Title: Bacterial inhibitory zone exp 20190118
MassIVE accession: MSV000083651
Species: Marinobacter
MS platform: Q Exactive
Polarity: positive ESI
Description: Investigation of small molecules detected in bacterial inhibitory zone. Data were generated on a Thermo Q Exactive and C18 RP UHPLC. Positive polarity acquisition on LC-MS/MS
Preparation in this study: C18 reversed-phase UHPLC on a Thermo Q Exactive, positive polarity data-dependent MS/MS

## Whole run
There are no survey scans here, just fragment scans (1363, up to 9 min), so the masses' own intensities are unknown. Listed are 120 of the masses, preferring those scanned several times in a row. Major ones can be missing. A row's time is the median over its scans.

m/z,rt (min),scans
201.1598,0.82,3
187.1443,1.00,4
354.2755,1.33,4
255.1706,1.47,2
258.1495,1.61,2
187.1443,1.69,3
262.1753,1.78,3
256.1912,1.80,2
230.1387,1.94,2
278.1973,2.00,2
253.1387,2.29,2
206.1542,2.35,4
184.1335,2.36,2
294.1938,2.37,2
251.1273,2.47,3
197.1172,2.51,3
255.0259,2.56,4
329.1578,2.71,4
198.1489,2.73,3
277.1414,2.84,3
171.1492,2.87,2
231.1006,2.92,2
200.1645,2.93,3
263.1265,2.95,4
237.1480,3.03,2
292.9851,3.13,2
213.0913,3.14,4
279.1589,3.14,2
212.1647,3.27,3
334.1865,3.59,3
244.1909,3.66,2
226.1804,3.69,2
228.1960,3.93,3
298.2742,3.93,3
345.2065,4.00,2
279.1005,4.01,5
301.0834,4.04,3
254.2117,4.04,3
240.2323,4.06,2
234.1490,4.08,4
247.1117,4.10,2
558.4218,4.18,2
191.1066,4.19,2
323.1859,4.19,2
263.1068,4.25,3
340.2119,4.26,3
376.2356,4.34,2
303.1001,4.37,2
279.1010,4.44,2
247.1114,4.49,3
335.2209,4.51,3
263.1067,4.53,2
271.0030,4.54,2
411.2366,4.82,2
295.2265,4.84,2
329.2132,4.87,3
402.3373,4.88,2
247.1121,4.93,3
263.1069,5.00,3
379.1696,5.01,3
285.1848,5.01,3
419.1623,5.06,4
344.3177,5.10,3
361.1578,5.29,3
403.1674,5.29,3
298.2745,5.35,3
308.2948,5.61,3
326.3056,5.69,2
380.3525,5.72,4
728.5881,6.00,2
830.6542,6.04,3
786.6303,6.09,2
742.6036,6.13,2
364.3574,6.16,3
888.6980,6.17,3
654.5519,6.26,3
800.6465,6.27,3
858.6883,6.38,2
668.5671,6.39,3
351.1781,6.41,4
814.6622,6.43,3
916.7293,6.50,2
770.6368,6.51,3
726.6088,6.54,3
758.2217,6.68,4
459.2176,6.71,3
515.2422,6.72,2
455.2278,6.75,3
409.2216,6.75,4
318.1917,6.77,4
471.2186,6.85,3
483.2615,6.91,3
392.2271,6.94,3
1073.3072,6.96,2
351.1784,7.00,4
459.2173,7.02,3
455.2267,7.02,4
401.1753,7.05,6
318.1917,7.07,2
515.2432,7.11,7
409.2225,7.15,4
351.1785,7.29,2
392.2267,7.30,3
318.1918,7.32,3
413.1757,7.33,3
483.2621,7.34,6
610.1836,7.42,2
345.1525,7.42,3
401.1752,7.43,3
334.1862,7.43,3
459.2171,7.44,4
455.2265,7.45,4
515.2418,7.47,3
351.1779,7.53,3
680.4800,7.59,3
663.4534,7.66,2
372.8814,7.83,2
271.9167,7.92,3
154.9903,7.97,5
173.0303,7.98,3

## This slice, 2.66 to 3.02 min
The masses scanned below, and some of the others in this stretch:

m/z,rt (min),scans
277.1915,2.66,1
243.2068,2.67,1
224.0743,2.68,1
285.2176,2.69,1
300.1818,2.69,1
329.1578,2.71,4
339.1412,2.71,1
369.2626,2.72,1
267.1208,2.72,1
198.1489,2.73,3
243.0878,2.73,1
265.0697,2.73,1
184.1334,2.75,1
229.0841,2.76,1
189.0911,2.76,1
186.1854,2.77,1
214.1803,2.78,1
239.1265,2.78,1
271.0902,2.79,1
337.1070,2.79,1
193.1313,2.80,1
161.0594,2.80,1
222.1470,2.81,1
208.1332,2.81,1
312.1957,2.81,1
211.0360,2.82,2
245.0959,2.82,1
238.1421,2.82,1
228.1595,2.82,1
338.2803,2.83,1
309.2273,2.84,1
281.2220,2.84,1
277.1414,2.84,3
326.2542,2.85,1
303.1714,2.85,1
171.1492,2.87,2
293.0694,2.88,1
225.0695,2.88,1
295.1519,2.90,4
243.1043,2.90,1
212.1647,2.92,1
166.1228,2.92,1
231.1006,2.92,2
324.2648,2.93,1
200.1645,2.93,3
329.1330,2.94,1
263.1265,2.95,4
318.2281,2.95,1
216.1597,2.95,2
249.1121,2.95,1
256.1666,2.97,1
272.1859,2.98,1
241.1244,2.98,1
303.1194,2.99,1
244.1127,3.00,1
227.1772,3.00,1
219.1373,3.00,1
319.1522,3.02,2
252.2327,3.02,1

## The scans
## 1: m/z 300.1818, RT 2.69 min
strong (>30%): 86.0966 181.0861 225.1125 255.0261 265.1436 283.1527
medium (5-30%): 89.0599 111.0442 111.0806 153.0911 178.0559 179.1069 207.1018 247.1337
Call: Assigned ions: 283.1527 C15H23O5+, 225.1125 C12H17O4+, 181.0861 C10H13O3+. The ion is C15H26NO5+.

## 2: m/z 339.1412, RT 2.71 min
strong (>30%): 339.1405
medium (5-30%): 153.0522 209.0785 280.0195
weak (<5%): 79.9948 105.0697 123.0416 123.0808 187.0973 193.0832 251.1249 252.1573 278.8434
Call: Losses from the precursor: C6H10O4 to 193.0832. Tentative composition C15H24NaO7+.

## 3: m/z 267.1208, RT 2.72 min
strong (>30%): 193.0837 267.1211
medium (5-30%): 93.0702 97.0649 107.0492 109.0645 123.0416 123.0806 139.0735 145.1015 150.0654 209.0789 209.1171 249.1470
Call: Peaks explained: 209.1171 C12H17O3+, 209.0789 C9H14NaO4+, 193.0837 C9H14NaO3+, 139.0735 C6H12NaO2+, 109.0645 C7H9O+, 97.0649 C6H9O+. Tentative composition C12H20NaO5+.

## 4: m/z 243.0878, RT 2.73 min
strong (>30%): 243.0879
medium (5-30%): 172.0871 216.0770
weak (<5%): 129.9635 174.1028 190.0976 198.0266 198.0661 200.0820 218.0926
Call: Peaks explained: 216.0770 C11H10N3O2+, 200.0820 C11H10N3O+, 172.0871 C10H10N3+. [M+H]+ of lumichrome (C12H10N4O2); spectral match. Cc1cc2nc3nc(O)nc(O)c3nc2cc1C

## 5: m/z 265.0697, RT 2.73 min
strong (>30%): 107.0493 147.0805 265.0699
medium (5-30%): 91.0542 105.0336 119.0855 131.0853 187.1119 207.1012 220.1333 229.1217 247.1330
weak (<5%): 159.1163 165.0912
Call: Elutes with scan 4, and the two masses fit one molecule, C12H10N4O2, as [M+H]+ there and [M+Na]+ here. So this ion is probably C12H10N4NaO2+.

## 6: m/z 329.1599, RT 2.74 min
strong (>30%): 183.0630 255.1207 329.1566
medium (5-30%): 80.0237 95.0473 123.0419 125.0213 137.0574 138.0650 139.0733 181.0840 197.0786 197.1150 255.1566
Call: Low-mass fragments fit 80.0237 C3H2N3+. No formula scored well. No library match.

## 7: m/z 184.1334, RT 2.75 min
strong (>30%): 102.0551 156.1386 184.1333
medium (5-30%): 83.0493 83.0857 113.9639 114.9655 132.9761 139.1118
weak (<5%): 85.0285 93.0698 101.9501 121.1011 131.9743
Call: Losses from the precursor: CO to 156.1386, CH3NO to 139.1118. Fragments: 156.1386 C9H18NO+, 139.1118 C9H15O+, 102.0551 C4H8NO2+, 83.0857 C6H11+. Ion C10H18NO2+, likely [M+H]+ of C10H17NO2; structure open.

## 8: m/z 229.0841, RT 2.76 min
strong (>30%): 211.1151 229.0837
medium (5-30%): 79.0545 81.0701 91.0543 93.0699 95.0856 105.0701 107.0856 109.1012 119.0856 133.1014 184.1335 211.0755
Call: Ion C12H14NaO3+, likely [M+Na]+ of C12H14O3; structure open. This ion alone may not settle the call.

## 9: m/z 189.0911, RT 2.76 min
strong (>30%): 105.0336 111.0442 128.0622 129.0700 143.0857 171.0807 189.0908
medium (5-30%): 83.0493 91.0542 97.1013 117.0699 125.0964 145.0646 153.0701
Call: Fragments: 171.0807 C12H11O+, 143.0857 C11H11+, 129.0700 C10H9+, 111.0442 C6H7O2+. The ion is C12H13O2+.

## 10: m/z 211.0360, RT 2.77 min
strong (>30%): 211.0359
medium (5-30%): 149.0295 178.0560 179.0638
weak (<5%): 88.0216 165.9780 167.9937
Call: Fragments: 179.0638 C9H11N2S+, 165.9780 C7H4NS2+, 88.0216 C3H6NS+. Tentative composition C9H11N2S2+.

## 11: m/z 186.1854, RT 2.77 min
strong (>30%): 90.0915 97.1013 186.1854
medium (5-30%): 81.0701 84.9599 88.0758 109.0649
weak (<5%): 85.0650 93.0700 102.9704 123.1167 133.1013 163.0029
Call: Assigned product ions: 97.1013 C7H13+, 90.0915 C4H12NO+. Ion C11H24NO+, likely [M+H]+ of C11H23NO; structure open.

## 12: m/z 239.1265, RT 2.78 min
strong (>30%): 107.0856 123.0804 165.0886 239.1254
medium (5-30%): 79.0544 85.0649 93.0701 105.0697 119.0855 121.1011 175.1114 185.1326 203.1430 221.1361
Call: Losses from the precursor: CH2O2 + H2O to 175.1114. Low-mass fragments fit 121.1011 C9H13+, 119.0855 C9H11+, 107.0856 C8H11+, 105.0697 C8H9+, 79.0544 C6H7+. No formula scored well. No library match.

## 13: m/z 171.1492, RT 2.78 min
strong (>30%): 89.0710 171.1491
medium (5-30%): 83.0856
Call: Peaks explained: 89.0710 C3H9N2O+, 83.0856 C6H11+. Ion C9H19N2O+, likely [M+H]+ of C9H18N2O; structure open.
Possible structures for C9H18N2O [M+H]+ (probability):
  2-amino-N-cyclohexylpropanamide, CC(N)C(=O)NC1CCCCC1 (8%)
  2-(methylamino)-N-(1-methylcyclopentyl)acetamide, CNCC(=O)NC1(C)CCCC1 (4%)
  1-Cyclohexyl-3-ethylurea, CCNC(=O)NC1CCCCC1 (4%)
  none of these (84%)

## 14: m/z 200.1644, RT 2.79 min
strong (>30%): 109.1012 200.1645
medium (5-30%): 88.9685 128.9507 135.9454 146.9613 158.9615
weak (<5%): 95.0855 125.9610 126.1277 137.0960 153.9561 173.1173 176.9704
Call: Losses from the precursor: C3H9NO2 to 109.1012. Tentative composition C11H22NO2+. This spectrum alone may not be enough to confirm it.

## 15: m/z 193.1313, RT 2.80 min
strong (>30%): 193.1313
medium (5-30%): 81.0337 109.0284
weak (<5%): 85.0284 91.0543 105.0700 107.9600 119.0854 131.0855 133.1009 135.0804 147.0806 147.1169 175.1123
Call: Elutes with scan 13, and the two masses fit one molecule, C9H18N2O, as [M+H]+ there and [M+Na]+ here. So this ion is probably C9H18N2NaO+.

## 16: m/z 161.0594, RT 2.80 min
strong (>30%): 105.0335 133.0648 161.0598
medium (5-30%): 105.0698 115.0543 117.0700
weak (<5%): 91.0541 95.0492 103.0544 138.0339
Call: Losses from the precursor: CO to 133.0648, CO2 to 117.0700, CH2O2 to 115.0543. Fragment formulas: 133.0648 C9H9O+, 115.0543 C9H7+, 105.0335 C7H5O+. Likely 3-Benzoylpropionic acid, O=C(O)CCC(=O)c1ccccc1 (C10H10O3, [M+H-H2O]+).
Possible structures for C10H10O3 [M+H-H2O]+ (probability):
  3-Benzoylpropionic acid, O=C(O)CCC(=O)c1ccccc1 (80%)
  none of these (20%)

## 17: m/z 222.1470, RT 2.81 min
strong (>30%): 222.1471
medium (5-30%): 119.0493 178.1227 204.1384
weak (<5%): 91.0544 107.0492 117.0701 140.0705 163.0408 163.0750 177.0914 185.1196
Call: Low-mass fragments fit 91.0544 C7H7+. Often a marker: 91.0544 (benzyl or tropylium); isomers are possible. No formula scored well. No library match.

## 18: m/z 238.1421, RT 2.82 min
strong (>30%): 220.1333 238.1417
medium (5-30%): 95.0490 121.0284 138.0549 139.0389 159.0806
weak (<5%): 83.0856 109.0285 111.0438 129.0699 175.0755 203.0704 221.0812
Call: The ion is C11H21NNaO3+. This ion alone may not settle the call.

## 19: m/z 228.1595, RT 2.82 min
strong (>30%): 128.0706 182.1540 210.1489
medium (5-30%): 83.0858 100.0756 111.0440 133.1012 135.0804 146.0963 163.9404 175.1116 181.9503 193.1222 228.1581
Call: Fragment formulas: 210.1489 C12H20NO2+, 128.0706 C6H10NO2+. Ion C12H22NO3+, likely [M+H]+ of C12H21NO3; structure open.
Possible structures for C12H21NO3 [M+H]+ (probability):
  6-(cyclohexylamino)-6-oxohexanoic acid, O=C(O)CCCCC(=O)NC1CCCCC1 (10%)
  none of these (90%)

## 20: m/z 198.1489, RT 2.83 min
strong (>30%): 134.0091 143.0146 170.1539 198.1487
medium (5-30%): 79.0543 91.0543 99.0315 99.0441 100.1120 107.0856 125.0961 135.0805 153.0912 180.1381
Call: Losses from the precursor: H2O to 180.1381, CO to 170.1539, C2H7N to 153.0912, C3H9NO2 to 107.0856. Peaks explained: 180.1381 C11H18NO+, 170.1539 C10H20NO+. The ion is C11H20NO2+.

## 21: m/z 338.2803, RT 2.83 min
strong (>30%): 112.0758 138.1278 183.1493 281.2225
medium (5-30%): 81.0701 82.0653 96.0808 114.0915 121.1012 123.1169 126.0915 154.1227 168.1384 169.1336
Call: Fragments: 183.1493 C10H19N2O+, 138.1278 C9H16N+. Ion C19H36N3O2+, likely [M+H]+ of C19H35N3O2; structure open.

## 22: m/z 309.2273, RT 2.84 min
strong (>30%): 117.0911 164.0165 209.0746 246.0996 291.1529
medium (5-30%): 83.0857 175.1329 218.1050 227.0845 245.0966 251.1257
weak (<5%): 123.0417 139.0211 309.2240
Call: The ion is C15H33O6+. This scan alone may not settle the call. Some main peaks are unassigned, so the spectrum may be mixed.

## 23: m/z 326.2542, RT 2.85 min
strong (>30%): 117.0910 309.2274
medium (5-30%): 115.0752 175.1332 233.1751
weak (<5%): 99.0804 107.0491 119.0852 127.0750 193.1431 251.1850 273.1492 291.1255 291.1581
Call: Losses from the precursor: NH3 to 309.2274. Fragments: 309.2274 C15H33O6+, 117.0910 C6H13O2+. [M+NH4]+ of C15H32O6; a weak lead is PPG (5), CC(O)COC(C)COC(C)COC(C)COC(C)CO or something close to it.
Possible structures for C15H32O6 [M+NH4]+ (probability):
  PPG (5), CC(O)COC(C)COC(C)COC(C)COC(C)CO (33%)
  OCCCOCCCOCCCOCCCOCCCO (22%)
  CC(O)COCC(C)OCC(C)OCC(C)OCC(C)O (in silico) (6%)
  CC(O)COC(C)COCC(C)OCC(C)OCC(C)O (4%)
  CC(O)COCC(C)OC(C)COCC(C)OC(C)CO (3%)
  none of these (32%)

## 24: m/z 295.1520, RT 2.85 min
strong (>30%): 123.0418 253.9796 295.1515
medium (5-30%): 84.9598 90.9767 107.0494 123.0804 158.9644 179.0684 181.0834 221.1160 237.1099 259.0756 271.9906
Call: Peaks explained: 237.1099 C11H18NaO4+, 181.0834 C8H14NaO3+, 123.0418 C5H8NaO2+. Tentative composition C14H24NaO5+.

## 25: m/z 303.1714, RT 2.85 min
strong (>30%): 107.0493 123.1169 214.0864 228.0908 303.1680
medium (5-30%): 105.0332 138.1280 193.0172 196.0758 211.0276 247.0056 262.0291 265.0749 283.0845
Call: Low-mass fragments fit 138.1280 C9H16N+, 123.1169 C9H15+, 107.0493 C7H7O+. No formula scored well. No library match.

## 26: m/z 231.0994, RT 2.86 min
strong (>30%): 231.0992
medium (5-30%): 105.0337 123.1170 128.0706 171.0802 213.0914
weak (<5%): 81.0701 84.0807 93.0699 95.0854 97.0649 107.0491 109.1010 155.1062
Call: Low-mass fragments fit 123.1170 C9H15+, 109.1010 C8H13+, 97.0649 C6H9O+, 93.0699 C7H9+, 84.0807 C5H10N+. No formula scored well. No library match.

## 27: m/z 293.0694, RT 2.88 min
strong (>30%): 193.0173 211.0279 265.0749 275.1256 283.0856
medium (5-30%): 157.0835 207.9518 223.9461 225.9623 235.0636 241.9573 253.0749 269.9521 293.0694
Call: Reads as metal adduct ion.

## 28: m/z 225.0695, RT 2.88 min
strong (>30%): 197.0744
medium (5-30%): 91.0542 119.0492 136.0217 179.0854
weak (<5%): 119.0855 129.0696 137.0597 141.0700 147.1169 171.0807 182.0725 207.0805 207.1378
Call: Losses from the precursor: CO to 197.0744. Ranked ion formulas (unconfirmed): C10H13N2O2S+ 0.63. If right, neutral C10H12N2O2S, [M+H]+. Under C10H13N2O2S+: peaks explained: 197.0744 C9H13N2OS+, 136.0217 C7H6NS+, 119.0492 C8H7O+. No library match.

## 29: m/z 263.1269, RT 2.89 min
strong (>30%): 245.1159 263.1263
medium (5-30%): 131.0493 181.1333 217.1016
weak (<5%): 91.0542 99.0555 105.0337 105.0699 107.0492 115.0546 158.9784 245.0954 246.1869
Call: Losses from the precursor: H2O to 245.1159. Fragment formulas: 131.0493 C9H7O+, 115.0546 C9H7+, 105.0337 C7H5O+. Tentative composition C15H19O4+.

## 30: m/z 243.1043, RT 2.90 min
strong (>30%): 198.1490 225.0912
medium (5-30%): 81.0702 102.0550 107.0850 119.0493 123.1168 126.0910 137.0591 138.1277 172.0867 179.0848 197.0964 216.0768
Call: Low-mass fragments fit 123.1168 C9H15+, 107.0850 C8H11+, 81.0702 C6H9+. No formula scored well. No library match.

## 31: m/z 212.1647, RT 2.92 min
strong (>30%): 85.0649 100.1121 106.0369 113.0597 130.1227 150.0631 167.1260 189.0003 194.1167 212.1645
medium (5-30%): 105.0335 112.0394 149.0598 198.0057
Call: Peaks explained: 130.1227 C7H16NO+, 113.0597 C6H9O2+, 100.1121 C6H14N+. Ion C12H22NO2+, likely [M+H]+ of C12H21NO2; structure open.

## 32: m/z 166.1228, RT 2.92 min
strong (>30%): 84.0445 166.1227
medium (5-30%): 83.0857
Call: Peaks explained: 84.0445 C4H6NO+, 83.0857 C6H11+. The ion is C10H16NO+.

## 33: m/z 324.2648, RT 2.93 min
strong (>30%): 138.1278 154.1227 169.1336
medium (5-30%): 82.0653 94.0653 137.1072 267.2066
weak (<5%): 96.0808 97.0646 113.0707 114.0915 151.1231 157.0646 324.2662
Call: Assigned ions: 169.1336 C9H17N2O+, 154.1227 C9H16NO+, 138.1278 C9H16N+. Tentative composition C18H34N3O2+.

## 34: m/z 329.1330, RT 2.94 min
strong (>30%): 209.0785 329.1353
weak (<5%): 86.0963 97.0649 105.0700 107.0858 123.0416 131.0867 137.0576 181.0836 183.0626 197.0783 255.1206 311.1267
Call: Peaks explained: 311.1267 C17H20NaO4+, 209.0785 C9H14NaO4+. Tentative composition C17H22NaO5+.

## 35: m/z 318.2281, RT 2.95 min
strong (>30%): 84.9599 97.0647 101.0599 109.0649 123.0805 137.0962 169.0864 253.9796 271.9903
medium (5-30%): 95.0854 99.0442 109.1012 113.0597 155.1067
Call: Tentative composition C16H32NO5+. This ion alone may not settle the call.

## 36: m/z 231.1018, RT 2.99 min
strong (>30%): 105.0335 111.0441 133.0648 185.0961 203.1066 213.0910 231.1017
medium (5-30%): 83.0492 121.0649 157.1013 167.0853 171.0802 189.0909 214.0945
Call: Peaks explained: 203.1066 C13H15O2+, 133.0648 C9H9O+, 111.0441 C6H7O2+, 105.0335 C7H5O+. The ion is C14H15O3+.

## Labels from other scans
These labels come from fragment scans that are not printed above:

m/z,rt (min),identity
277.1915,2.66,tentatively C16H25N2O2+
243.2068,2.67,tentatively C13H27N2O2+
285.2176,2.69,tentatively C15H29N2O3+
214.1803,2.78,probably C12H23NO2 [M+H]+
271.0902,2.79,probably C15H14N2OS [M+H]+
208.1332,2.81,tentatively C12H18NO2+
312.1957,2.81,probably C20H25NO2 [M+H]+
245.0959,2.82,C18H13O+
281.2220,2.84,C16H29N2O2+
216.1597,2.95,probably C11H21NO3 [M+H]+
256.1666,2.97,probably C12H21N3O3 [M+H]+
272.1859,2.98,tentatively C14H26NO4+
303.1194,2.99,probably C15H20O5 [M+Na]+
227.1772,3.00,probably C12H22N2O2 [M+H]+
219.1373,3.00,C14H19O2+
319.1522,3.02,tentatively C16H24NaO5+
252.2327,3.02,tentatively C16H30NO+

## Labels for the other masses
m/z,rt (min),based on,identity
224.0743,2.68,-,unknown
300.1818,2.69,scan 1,C15H26NO5+
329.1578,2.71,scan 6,unknown
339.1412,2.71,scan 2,tentatively C15H24NaO7+
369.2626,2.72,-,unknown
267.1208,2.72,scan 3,tentatively C12H20NaO5+
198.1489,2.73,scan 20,C11H20NO2+
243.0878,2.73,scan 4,"putatively lumichrome, C12H10N4O2 [M+H]+"
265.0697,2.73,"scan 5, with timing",probably [M+Na]+ of the molecule that gives 243.0878 (putatively lumichrome)
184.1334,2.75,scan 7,probably C10H17NO2 [M+H]+
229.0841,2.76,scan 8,probably C12H14O3 [M+Na]+
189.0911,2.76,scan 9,C12H13O2+
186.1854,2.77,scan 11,probably C11H23NO [M+H]+
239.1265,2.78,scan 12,unknown
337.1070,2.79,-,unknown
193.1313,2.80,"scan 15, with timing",probably [M+Na]+ of the molecule that gives 171.1492 (C9H18N2O)
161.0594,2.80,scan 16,"likely 3-Benzoylpropionic acid, C10H10O3 [M+H-H2O]+"
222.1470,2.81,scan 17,unknown
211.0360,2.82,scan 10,tentatively C9H11N2S2+
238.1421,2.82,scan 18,probably C11H21NNaO3+
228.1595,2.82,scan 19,probably C12H21NO3 [M+H]+
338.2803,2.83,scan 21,probably C19H35N3O2 [M+H]+
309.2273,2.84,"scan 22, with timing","probably [M+H]+ of the molecule that gives 326.2542 (tentatively PPG (5) or an isomer), usually a lab contaminant"
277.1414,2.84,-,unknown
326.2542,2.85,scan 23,"tentatively PPG (5) or an isomer, C15H32O6 [M+NH4]+, usually a lab contaminant"
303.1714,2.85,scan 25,unknown
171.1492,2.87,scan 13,probably C9H18N2O [M+H]+
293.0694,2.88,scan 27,probably a metal adduct ion
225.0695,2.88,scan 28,unknown
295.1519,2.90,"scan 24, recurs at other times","tentatively C14H24NaO5+ (perhaps background, or a peak's tail)"
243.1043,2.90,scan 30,unknown
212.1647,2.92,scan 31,probably C12H21NO2 [M+H]+
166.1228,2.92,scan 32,C10H16NO+
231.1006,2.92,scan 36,C14H15O3+
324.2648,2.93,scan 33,tentatively C18H34N3O2+
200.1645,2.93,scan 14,tentatively C11H22NO2+
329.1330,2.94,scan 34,tentatively C17H22NaO5+
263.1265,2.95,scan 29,tentatively C15H19O4+
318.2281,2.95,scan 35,tentatively C16H32NO5+
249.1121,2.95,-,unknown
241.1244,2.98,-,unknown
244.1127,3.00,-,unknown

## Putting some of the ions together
- At 2.73 min, 2 masses probably come from one molecule, putatively lumichrome (C12H10N4O2): 243.0878 [M+H]+ and 265.0697 [M+Na]+.
- At 2.85 min, 2 masses probably come from one molecule, tentatively PPG (5) or an isomer (C15H32O6), usually a lab contaminant: 326.2542 [M+NH4]+ and 309.2273 [M+H]+.
- At 2.87 min, 2 masses probably come from one molecule, C9H18N2O: 171.1492 [M+H]+ and 193.1313 [M+Na]+.